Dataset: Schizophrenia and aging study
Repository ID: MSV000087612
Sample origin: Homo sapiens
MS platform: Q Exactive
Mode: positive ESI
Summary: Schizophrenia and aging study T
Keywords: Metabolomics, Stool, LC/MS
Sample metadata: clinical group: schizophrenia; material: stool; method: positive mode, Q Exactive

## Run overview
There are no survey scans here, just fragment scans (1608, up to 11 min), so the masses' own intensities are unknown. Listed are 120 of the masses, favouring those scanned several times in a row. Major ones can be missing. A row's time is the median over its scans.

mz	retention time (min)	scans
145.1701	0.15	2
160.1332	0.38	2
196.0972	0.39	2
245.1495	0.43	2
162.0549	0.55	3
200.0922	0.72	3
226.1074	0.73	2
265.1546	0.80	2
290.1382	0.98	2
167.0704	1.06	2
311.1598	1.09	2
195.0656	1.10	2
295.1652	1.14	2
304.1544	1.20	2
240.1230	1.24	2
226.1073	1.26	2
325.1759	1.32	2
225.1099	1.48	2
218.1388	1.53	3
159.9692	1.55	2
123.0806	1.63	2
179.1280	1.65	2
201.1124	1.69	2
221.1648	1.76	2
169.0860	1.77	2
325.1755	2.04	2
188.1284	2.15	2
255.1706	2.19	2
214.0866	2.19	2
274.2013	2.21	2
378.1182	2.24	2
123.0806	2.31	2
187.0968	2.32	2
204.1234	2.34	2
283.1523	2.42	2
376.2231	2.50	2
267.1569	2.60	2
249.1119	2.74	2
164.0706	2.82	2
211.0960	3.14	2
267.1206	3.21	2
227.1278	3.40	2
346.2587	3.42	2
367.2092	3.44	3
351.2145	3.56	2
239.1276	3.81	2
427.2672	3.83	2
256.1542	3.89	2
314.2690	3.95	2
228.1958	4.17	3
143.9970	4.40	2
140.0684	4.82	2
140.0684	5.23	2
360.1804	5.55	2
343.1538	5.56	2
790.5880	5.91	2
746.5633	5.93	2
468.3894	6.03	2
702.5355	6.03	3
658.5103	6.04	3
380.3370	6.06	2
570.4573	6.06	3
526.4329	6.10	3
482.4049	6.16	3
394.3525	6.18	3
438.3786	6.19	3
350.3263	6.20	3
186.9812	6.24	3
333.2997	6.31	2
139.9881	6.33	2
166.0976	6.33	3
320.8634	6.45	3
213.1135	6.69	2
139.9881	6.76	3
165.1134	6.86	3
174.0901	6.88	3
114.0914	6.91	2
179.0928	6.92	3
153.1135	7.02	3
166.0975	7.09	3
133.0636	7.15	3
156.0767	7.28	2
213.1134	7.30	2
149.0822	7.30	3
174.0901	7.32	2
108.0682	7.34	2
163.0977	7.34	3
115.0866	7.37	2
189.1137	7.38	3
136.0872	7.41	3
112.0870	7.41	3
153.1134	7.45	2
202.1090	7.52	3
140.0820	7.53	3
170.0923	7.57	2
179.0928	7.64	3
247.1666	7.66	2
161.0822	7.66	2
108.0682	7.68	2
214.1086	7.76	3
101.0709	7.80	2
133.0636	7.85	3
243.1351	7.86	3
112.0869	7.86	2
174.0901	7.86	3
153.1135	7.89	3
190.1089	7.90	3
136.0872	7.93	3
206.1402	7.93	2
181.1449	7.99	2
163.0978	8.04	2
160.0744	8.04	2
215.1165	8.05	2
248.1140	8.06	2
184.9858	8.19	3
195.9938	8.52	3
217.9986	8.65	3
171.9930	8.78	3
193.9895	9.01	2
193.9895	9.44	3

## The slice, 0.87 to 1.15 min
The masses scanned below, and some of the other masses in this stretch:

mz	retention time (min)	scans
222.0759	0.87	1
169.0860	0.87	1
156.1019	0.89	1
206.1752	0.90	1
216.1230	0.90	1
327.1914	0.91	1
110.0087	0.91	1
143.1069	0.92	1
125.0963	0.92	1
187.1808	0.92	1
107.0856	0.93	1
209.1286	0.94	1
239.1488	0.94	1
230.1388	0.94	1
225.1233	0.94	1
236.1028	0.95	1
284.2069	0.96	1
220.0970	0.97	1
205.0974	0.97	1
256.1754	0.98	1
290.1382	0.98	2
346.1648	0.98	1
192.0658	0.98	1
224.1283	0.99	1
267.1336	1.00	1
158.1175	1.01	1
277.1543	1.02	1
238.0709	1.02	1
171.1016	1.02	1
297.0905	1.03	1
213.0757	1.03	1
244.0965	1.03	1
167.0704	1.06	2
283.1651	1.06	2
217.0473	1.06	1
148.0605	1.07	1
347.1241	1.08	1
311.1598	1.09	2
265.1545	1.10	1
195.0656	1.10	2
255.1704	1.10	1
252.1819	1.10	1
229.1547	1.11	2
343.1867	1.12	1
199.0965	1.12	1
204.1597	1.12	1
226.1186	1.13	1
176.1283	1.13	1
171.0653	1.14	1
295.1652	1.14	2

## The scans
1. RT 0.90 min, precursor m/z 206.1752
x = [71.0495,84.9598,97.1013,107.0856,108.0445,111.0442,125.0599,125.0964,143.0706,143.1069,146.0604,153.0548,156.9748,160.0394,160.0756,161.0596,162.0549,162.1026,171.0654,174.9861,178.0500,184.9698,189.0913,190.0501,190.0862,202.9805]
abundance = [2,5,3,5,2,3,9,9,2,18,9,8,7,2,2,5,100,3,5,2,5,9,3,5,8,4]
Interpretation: Composition C10H24NO3+; not identified further. Much of the strong signal is not assigned to this ion.

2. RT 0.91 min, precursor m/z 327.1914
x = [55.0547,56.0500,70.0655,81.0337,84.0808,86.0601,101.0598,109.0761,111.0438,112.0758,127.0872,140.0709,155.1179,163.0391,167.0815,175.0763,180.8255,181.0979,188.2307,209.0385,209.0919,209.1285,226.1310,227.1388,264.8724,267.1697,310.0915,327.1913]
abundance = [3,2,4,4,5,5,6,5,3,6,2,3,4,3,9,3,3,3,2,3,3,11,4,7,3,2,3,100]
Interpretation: C16H27N2O5+; most likely C16H26N2O5 as [M+H]+. No structure assigned.
Candidates for C16H26N2O5 [M+H]+, with the chance of each:
CC(C)(C)OC(=O)N1CCCC(C(=O)N2CCCC2C(=O)O)C1 (0.43)
other (0.57)
Peak assignments:
327.1913 = precursor
267.1697 = C14H23N2O3+ (C2H4O2 lost)
227.1388 = C11H19N2O3+
226.1310 = C11H18N2O3+•
209.1285 = C11H17N2O2+
209.0919 = C10H13N2O3+
181.0979 = C9H13N2O2+
175.0763 = C11H11O2+
167.0815 = C8H11N2O2+
163.0391 = C9H7O3+
155.1179 = C8H15N2O+
140.0709 = C7H10NO2+
127.0872 = C6H11N2O+
112.0758 = C6H10NO+
111.0438 = C6H7O2+
109.0761 = C6H9N2+
101.0598 = C5H9O2+
86.0601 = C4H8NO+
84.0808 = C5H10N+
81.0337 = C5H5O+
70.0655 = C4H8N+
56.0500 = C3H6N+
55.0547 = C4H7+

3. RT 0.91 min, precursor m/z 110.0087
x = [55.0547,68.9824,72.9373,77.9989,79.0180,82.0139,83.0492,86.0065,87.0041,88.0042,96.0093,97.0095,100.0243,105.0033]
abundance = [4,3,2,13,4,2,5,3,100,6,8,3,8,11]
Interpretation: Probably not a sample metabolite as such: magnesium adduct ion, MgC3H4NO2+.

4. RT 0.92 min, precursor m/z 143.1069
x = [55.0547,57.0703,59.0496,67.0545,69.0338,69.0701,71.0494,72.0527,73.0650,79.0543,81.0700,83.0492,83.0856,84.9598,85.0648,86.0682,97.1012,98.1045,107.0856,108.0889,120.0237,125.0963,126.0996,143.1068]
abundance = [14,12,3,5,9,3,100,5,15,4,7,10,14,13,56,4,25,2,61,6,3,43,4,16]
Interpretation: Composition C8H15O2+; not identified further.
Peak assignments:
143.1068 = precursor
125.0963 = C8H13O+ (H2O lost)
107.0856 = C8H11+ (2 H2O lost)
97.1012 = C7H13+ (CH2O2 lost)
85.0648 = C5H9O+ (C3H6O lost)
83.0856 = C6H11+ (C2H4O2 lost)
83.0492 = C5H7O+ (C3H8O lost)
81.0700 = C6H9+ (C2H6O2 lost)
79.0543 = C6H7+
73.0650 = C4H9O+ (C4H6O lost)
71.0494 = C4H7O+ (C4H8O lost)
69.0338 = C4H5O+ (C4H10O lost)
67.0545 = C5H7+ (C3H8O2 lost)
57.0703 = C4H9+ (C4H6O2 lost)
55.0547 = C4H7+ (C4H8O2 lost)

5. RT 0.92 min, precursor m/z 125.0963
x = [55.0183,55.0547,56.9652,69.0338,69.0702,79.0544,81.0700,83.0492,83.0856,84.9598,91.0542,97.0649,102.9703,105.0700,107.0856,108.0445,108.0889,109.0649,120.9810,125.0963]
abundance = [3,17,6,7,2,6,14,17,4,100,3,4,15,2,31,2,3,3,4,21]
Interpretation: C8H13O+; most likely C8H12O as [M+H]+. No structure assigned. Much of the strong signal is not assigned to this ion.

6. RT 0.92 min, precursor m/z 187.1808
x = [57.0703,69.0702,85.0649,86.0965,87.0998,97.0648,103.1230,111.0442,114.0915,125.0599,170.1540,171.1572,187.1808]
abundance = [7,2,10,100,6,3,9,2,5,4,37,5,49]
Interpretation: C10H23N2O+; most likely C10H22N2O as [M+H]+. No structure assigned. Likely class: Carboximidic acids and derivatives.
Peak assignments:
187.1808 = precursor
170.1540 = C10H20NO+ (NH3 lost)
114.0915 = C6H12NO+ (C4H11N lost)
103.1230 = C5H15N2+ (C5H8O lost)
86.0965 = C5H12N+
85.0649 = C5H9O+
57.0703 = C4H9+

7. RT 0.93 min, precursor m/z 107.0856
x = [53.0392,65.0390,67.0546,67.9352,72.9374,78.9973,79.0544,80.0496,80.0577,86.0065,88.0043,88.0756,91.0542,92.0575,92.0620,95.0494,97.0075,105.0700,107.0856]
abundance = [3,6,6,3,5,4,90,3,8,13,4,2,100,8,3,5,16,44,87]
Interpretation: Elutes with scan 5, and the two masses fit one molecule, C8H12O, as [M+H]+ there and [M+H-H2O]+ here. The ion is then C8H11+.
Candidates for C8H12O [M+H-H2O]+, with the chance of each:
2,5-dimethylcyclohexa-2,4-dien-1-ol, CC1=CC=C(C)C(O)C1 (0.07)
1,5-dimethylcyclohexa-2,4-dien-1-ol, CC1=CC=CC(C)(O)C1 (0.06)
1,4-dimethylcyclohexa-2,4-dien-1-ol, CC1=CCC(C)(O)C=C1 (0.05)
other (0.82)
Peak assignments:
107.0856 = precursor
91.0542 = C7H7+ (CH4 lost)
79.0544 = C6H7+ (C2H4 lost)
67.0546 = C5H7+ (C3H4 lost)
65.0390 = C5H5+ (C3H6 lost)

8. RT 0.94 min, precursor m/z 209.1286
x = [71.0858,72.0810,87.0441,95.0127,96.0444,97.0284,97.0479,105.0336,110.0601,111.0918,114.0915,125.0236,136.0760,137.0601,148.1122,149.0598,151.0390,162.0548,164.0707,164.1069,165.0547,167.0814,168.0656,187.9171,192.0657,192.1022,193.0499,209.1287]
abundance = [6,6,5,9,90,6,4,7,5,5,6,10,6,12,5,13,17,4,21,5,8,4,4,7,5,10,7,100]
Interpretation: Composition C11H17N2O2+; not identified further.
Peak assignments:
209.1287 = precursor
192.1022 = C11H14NO2+ (NH3 lost)
167.0814 = C8H11N2O2+ (C3H6 lost)
164.1069 = C10H14NO+ (CH3NO lost)
164.0707 = C9H10NO2+ (C2H7N lost)
149.0598 = C9H9O2+ (C2H8N2 lost)
148.1122 = C10H14N+ (CH3NO2 lost)
137.0601 = C8H9O2+ (C3H8N2 lost)
136.0760 = C8H10NO+ (C3H7NO lost)
114.0915 = C6H12NO+ (C5H5NO lost)
111.0918 = C6H11N2+ (C5H6O2 lost)
110.0601 = C6H8NO+ (C5H9NO lost)
105.0336 = C7H5O+
97.0284 = C5H5O2+
96.0444 = C5H6NO+
95.0127 = C5H3O2+
87.0441 = C4H7O2+
72.0810 = C4H10N+
71.0858 = C5H11+

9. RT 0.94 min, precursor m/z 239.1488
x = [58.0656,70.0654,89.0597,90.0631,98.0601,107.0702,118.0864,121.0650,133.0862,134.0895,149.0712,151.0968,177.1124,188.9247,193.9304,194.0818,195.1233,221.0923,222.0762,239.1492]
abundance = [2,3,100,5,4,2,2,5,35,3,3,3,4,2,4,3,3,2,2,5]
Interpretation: [M+H]+ of C10H22O6; best candidate, uncertain: pentaethylene glycol, OCCOCCOCCOCCOCCO.
Candidates for C10H22O6 [M+H]+, with the chance of each:
pentaethylene glycol, OCCOCCOCCOCCOCCO (0.52)
other (0.48)
Peak assignments:
239.1492 = precursor
133.0862 = C6H13O3+
121.0650 = C8H9O+
89.0597 = C4H9O2+

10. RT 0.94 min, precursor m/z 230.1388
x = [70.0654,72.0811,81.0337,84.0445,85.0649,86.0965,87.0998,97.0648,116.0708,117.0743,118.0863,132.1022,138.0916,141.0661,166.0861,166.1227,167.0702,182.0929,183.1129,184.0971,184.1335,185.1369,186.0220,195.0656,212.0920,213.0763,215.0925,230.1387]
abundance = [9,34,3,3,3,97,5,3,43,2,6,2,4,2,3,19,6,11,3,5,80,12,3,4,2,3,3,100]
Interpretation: C11H20NO4+; most likely C11H19NO4 as [M+H]+. No structure assigned. Likely class: Carboxylic acids and derivatives.
Peak assignments:
230.1387 = precursor
184.1335 = C10H18NO2+ (CH2O2 lost)
184.0971 = C9H14NO3+ (C2H6O lost)
182.0929 = C10H14O3+•
167.0702 = C9H11O3+
166.1227 = C10H16NO+ (CH2O2 + H2O lost)
118.0863 = C5H12NO2+
116.0708 = C5H10NO2+
86.0965 = C5H12N+
72.0811 = C4H10N+
70.0654 = C4H8N+

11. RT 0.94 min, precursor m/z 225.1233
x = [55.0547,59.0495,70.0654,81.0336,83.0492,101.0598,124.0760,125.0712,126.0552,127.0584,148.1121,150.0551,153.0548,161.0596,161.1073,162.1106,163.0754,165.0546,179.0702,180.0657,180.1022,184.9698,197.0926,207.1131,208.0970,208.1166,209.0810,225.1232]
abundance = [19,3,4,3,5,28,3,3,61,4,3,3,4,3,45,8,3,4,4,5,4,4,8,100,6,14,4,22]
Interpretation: C11H17N2O3+; most likely C11H16N2O3 as [M+H]+. No structure assigned.
Peak assignments:
225.1232 = precursor
208.0970 = C11H14NO3+ (NH3 lost)
207.1131 = C11H15N2O2+ (H2O lost)
197.0926 = C9H13N2O3+ (C2H4 lost)
180.1022 = C10H14NO2+ (CH3NO lost)
180.0657 = C9H10NO3+ (C2H7N lost)
161.1073 = C10H13N2+ (CH2O2 + H2O lost)
126.0552 = C6H8NO2+ (C5H9NO lost)
101.0598 = C5H9O2+
83.0492 = C5H7O+
70.0654 = C4H8N+
55.0547 = C4H7+

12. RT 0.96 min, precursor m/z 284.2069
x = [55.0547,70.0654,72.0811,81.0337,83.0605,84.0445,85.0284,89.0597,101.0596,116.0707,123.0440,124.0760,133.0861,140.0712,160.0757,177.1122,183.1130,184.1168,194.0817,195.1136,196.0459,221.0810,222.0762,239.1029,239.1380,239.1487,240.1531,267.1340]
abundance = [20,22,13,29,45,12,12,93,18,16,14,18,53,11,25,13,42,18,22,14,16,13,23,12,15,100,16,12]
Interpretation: Composition C12H30NO6+; not identified further. Likely class: Organooxygen compounds. This scan alone may not settle the call.
Peak assignments:
239.1487 = C10H23O6+ (C2H7N lost)
133.0861 = C6H13O3+
123.0440 = C7H7O2+
101.0596 = C5H9O2+
89.0597 = C4H9O2+
85.0284 = C4H5O2+
81.0337 = C5H5O+
55.0547 = C4H7+

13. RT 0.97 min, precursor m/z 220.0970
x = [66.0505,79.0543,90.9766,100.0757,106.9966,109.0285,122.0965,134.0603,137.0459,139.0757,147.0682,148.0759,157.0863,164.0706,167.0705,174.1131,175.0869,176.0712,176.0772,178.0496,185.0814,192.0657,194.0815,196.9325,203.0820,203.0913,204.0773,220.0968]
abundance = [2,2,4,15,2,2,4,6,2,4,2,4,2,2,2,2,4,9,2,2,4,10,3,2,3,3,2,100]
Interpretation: Ion formula probably C12H14NO3+.
Peak assignments:
220.0968 = precursor
204.0773 = C12H12O3+•
194.0815 = C10H12NO3+ (C2H2 lost)
192.0657 = C10H10NO3+ (C2H4 lost)
178.0496 = C9H8NO3+ (C3H6 lost)
176.0712 = C10H10NO2+ (C2H4O lost)
167.0705 = C9H11O3+ (C3H3N lost)
164.0706 = C9H10NO2+ (C3H4O lost)
148.0759 = C9H10NO+ (C3H4O2 lost)
147.0682 = C9H9NO+•
139.0757 = C8H11O2+ (C4H3NO lost)
134.0603 = C8H8NO+ (C4H6O2 lost)
122.0965 = C8H12N+ (C4H2O3 lost)
109.0285 = C6H5O2+
100.0757 = C5H10NO+
79.0543 = C6H7+

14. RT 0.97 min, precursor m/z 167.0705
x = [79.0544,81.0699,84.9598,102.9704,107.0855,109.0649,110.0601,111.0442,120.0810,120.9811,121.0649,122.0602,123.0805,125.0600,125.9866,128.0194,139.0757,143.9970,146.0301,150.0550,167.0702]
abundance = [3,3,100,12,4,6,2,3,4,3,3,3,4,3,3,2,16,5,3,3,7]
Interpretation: Composition C9H11O3+; not identified further. Much of the strong signal is not assigned to this ion.

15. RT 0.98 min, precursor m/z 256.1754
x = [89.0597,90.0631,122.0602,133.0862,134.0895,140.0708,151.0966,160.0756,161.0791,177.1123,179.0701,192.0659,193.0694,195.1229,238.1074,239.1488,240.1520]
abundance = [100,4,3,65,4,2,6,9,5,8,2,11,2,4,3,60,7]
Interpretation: Comes out with scan 9, and the two masses fit one molecule, C10H22O6, as [M+H]+ there and [M+NH4]+ here. [M+NH4]+ of C10H22O6, probably pentaethylene glycol, OCCOCCOCCOCCOCCO. Likely class: Organooxygen compounds.
Candidates for C10H22O6 [M+NH4]+, with the chance of each:
pentaethylene glycol, OCCOCCOCCOCCOCCO (0.89)
other (0.11)
Peak assignments:
239.1488 = C10H23O6+ (NH3 lost)
177.1123 = C8H17O4+ (*CCOCCOCCOCCO)
151.0966 = C6H15O4+ (*OCCOCCOCCO)
133.0862 = C6H13O3+ (*CCOCCOCCO)
89.0597 = C4H9O2+ (*CCOCCO)

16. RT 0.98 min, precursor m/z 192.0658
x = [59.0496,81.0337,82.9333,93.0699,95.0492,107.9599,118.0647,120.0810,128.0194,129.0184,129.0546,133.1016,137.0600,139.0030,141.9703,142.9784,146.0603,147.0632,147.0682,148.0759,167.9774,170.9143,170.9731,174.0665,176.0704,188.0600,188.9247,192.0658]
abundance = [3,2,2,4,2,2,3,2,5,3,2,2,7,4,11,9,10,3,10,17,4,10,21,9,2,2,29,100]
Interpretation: Ion formula probably C10H10NO3+. Possibly formed in the source.

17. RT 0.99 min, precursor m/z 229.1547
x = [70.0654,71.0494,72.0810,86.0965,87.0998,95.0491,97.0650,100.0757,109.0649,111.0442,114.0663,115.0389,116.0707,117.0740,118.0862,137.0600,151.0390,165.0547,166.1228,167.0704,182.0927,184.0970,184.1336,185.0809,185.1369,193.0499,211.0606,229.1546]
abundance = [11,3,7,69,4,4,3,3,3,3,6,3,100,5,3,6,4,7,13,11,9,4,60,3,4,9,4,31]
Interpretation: C11H21N2O3+; most likely C11H20N2O3 as [M+H]+. No structure assigned. Likely class: Carboxylic acids and derivatives.
Candidates for C11H20N2O3 [M+H]+, with the chance of each:
Leucylproline, CC(C)CC(N)C(=O)N1CCCC1C(=O)O (0.08)
H-Ile-Pro-OH, CCC(C)C(N)C(=O)N1CCCC1C(=O)O (0.04)
other (0.88)
Peak assignments:
229.1546 = precursor
184.1336 = C10H18NO2+ (CH3NO lost)
166.1228 = C10H16NO+ (CH5NO2 lost)
137.0600 = C8H9O2+
116.0707 = C5H10NO2+
86.0965 = C5H12N+
72.0810 = C4H10N+
70.0654 = C4H8N+

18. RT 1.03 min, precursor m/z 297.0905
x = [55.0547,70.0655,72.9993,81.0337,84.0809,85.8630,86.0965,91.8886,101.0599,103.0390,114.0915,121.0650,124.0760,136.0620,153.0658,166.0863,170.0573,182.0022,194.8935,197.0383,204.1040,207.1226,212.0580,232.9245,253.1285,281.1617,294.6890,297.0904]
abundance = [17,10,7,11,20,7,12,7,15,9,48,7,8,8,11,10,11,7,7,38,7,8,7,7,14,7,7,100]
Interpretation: Ion formula probably C13H17N2O4S+.
Peak assignments:
297.0904 = precursor
212.0580 = C12H8N2O2+•
197.0383 = C8H9N2O2S+
170.0573 = C8H10O4+•
166.0863 = C9H12NO2+
153.0658 = C7H9N2O2+
124.0760 = C7H10NO+
121.0650 = C8H9O+
114.0915 = C6H12NO+
103.0390 = C4H7O3+
101.0599 = C5H9O2+
86.0965 = C5H12N+
84.0809 = C5H10N+
81.0337 = C5H5O+
70.0655 = C4H8N+
55.0547 = C4H7+

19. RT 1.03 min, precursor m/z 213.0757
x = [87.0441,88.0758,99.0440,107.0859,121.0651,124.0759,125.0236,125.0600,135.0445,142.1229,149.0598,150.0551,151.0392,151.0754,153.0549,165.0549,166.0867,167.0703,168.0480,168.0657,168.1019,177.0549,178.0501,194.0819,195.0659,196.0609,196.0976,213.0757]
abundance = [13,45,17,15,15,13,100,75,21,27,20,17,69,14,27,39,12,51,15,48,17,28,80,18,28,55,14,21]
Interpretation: C10H13O5+; most likely C10H12O5 as [M+H]+. No structure assigned.
Peak assignments:
213.0757 = precursor
195.0659 = C10H11O4+ (H2O lost)
177.0549 = C10H9O3+ (2 H2O lost)
167.0703 = C9H11O3+ (CH2O2 lost)
165.0549 = C9H9O3+ (CH4O2 lost)
153.0549 = C8H9O3+ (C2H4O2 lost)
151.0754 = C9H11O2+ (CH2O3 lost)
151.0392 = C8H7O3+ (C2H6O2 lost)
149.0598 = C9H9O2+ (CH2O2 + H2O lost)
135.0445 = C8H7O2+ (C2H6O3 lost)
125.0600 = C7H9O2+ (C3H4O3 lost)
125.0236 = C6H5O3+ (C4H8O2 lost)
121.0651 = C8H9O+ (C2H4O4 lost)
107.0859 = C8H11+
99.0440 = C5H7O2+
87.0441 = C4H7O2+

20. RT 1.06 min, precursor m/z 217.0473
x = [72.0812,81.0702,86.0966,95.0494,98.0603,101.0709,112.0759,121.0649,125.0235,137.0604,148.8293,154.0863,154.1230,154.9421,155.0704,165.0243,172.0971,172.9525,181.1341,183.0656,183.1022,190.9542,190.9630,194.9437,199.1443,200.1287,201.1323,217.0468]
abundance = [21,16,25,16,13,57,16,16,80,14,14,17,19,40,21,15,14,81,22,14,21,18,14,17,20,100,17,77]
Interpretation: Low-mass fragments fit 137.0604 C8H9O2+, 125.0235 C6H5O3+, 121.0649 C8H9O+, 112.0759 C6H10NO+, 101.0709 C4H9N2O+, 98.0603 C5H8NO+, 95.0494 C6H7O+, 81.0702 C6H9+, 72.0812 C4H10N+. Formula: undetermined. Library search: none.

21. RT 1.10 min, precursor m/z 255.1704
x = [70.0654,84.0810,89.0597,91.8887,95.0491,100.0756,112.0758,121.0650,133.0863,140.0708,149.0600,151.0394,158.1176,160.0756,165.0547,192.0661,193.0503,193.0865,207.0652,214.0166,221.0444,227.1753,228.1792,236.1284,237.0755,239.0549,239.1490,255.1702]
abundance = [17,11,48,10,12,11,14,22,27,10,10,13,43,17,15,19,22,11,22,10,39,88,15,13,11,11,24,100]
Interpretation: Ion formula probably C13H23N2O3+. This scan alone may not settle the call.
Peak assignments:
255.1702 = precursor
227.1753 = C12H23N2O2+ (CO lost)
160.0756 = C10H10NO+
158.1176 = C8H16NO2+ (C5H7NO lost)
140.0708 = C7H10NO2+
121.0650 = C8H9O+
112.0758 = C6H10NO+
100.0756 = C5H10NO+
95.0491 = C6H7O+
84.0810 = C5H10N+
70.0654 = C4H8N+

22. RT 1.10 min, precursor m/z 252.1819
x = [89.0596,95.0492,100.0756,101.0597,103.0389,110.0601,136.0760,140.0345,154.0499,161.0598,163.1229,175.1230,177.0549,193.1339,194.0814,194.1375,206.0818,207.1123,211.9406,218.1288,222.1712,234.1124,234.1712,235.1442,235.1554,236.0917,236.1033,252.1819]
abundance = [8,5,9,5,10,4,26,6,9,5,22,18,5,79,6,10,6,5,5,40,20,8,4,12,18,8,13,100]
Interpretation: Ion formula probably C12H22N5O+.
Candidates for C12H21N5O [M+H]+, with the chance of each:
Arglecin, CC(C)Cc1ncc(CCCNC(=N)N)[nH]c1=O (0.53)
other (0.47)
Peak assignments:
252.1819 = precursor
235.1554 = C12H19N4O+ (NH3 lost)
234.1712 = C12H20N5+ (H2O lost)
222.1712 = C11H20N5+ (CH2O lost)
193.1339 = C11H17N2O+ (CH5N3 lost)
175.1230 = C11H15N2+ (CH7N3O lost)
163.1229 = C10H15N2+ (C2H7N3O lost)
136.0760 = C8H10NO+
110.0601 = C6H8NO+
100.0756 = C5H10NO+
95.0492 = C6H7O+

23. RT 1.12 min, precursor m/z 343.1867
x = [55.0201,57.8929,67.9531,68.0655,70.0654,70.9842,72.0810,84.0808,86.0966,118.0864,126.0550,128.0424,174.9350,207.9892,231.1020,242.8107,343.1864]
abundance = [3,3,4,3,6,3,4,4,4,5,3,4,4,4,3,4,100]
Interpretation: Ion formula probably C16H27N2O6+. Another ion of the same compound would help confirm this.

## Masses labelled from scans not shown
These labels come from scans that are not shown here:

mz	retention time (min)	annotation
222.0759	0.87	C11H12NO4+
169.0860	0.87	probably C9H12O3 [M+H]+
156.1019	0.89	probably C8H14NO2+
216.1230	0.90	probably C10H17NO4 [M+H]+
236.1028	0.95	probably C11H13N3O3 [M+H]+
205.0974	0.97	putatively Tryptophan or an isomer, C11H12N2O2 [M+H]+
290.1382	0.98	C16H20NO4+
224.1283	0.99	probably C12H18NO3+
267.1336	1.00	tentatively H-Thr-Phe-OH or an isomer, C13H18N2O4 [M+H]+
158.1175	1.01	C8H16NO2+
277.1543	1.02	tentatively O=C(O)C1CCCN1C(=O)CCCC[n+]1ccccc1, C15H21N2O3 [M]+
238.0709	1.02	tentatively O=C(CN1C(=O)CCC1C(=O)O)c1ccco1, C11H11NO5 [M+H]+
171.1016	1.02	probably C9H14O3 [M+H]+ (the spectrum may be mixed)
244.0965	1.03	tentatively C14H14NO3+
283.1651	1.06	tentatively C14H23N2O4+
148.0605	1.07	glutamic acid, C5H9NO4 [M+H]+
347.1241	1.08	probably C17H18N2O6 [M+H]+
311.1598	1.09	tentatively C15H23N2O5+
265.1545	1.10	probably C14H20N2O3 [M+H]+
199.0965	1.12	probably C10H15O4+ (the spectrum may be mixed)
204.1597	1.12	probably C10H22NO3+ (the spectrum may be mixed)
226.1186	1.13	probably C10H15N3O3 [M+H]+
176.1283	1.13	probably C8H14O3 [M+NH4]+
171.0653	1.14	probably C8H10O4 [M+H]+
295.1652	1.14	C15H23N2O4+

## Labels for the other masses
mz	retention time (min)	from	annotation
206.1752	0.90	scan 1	probably C10H24NO3+ (the spectrum may be mixed)
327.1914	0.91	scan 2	probably C16H26N2O5 [M+H]+
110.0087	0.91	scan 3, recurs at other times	probably a magnesium adduct ion (perhaps background, or a peak's tail)
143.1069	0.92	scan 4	C8H15O2+
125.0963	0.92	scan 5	probably C8H12O [M+H]+ (the spectrum may be mixed)
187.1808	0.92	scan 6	probably C10H22N2O [M+H]+
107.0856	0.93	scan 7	C8H11+
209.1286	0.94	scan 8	C11H17N2O2+
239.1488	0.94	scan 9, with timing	probably [M+H]+ of the molecule that gives 256.1754 (likely pentaethylene glycol), usually a lab contaminant
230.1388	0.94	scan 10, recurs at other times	probably C11H19NO4 [M+H]+ (perhaps background, or a peak's tail)
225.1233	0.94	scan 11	probably C11H16N2O3 [M+H]+
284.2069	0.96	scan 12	probably C12H30NO6+
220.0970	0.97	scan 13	tentatively C12H14NO3+
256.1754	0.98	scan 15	likely pentaethylene glycol, C10H22O6 [M+NH4]+, usually a lab contaminant
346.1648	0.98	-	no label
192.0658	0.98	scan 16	tentatively C10H10NO3+
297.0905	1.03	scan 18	tentatively C13H17N2O4S+
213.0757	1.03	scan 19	probably C10H12O5 [M+H]+
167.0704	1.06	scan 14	probably C9H11O3+ (the spectrum may be mixed)
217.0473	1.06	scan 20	no label
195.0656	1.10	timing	probably [M+H-H2O]+ of the molecule that gives 213.0757 (C10H12O5)
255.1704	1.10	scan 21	tentatively C13H23N2O3+
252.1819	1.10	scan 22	tentatively C12H22N5O+
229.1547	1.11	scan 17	probably C11H20N2O3 [M+H]+
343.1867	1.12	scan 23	tentatively C16H27N2O6+

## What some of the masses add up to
- At 0.98 min, 2 masses probably come from one molecule, likely pentaethylene glycol (C10H22O6), usually a lab contaminant: 256.1754 [M+NH4]+ and 239.1488 [M+H]+.
- At 1.03 min, 2 masses probably come from one molecule, C10H12O5: 213.0757 [M+H]+ and 195.0656 [M+H-H2O]+.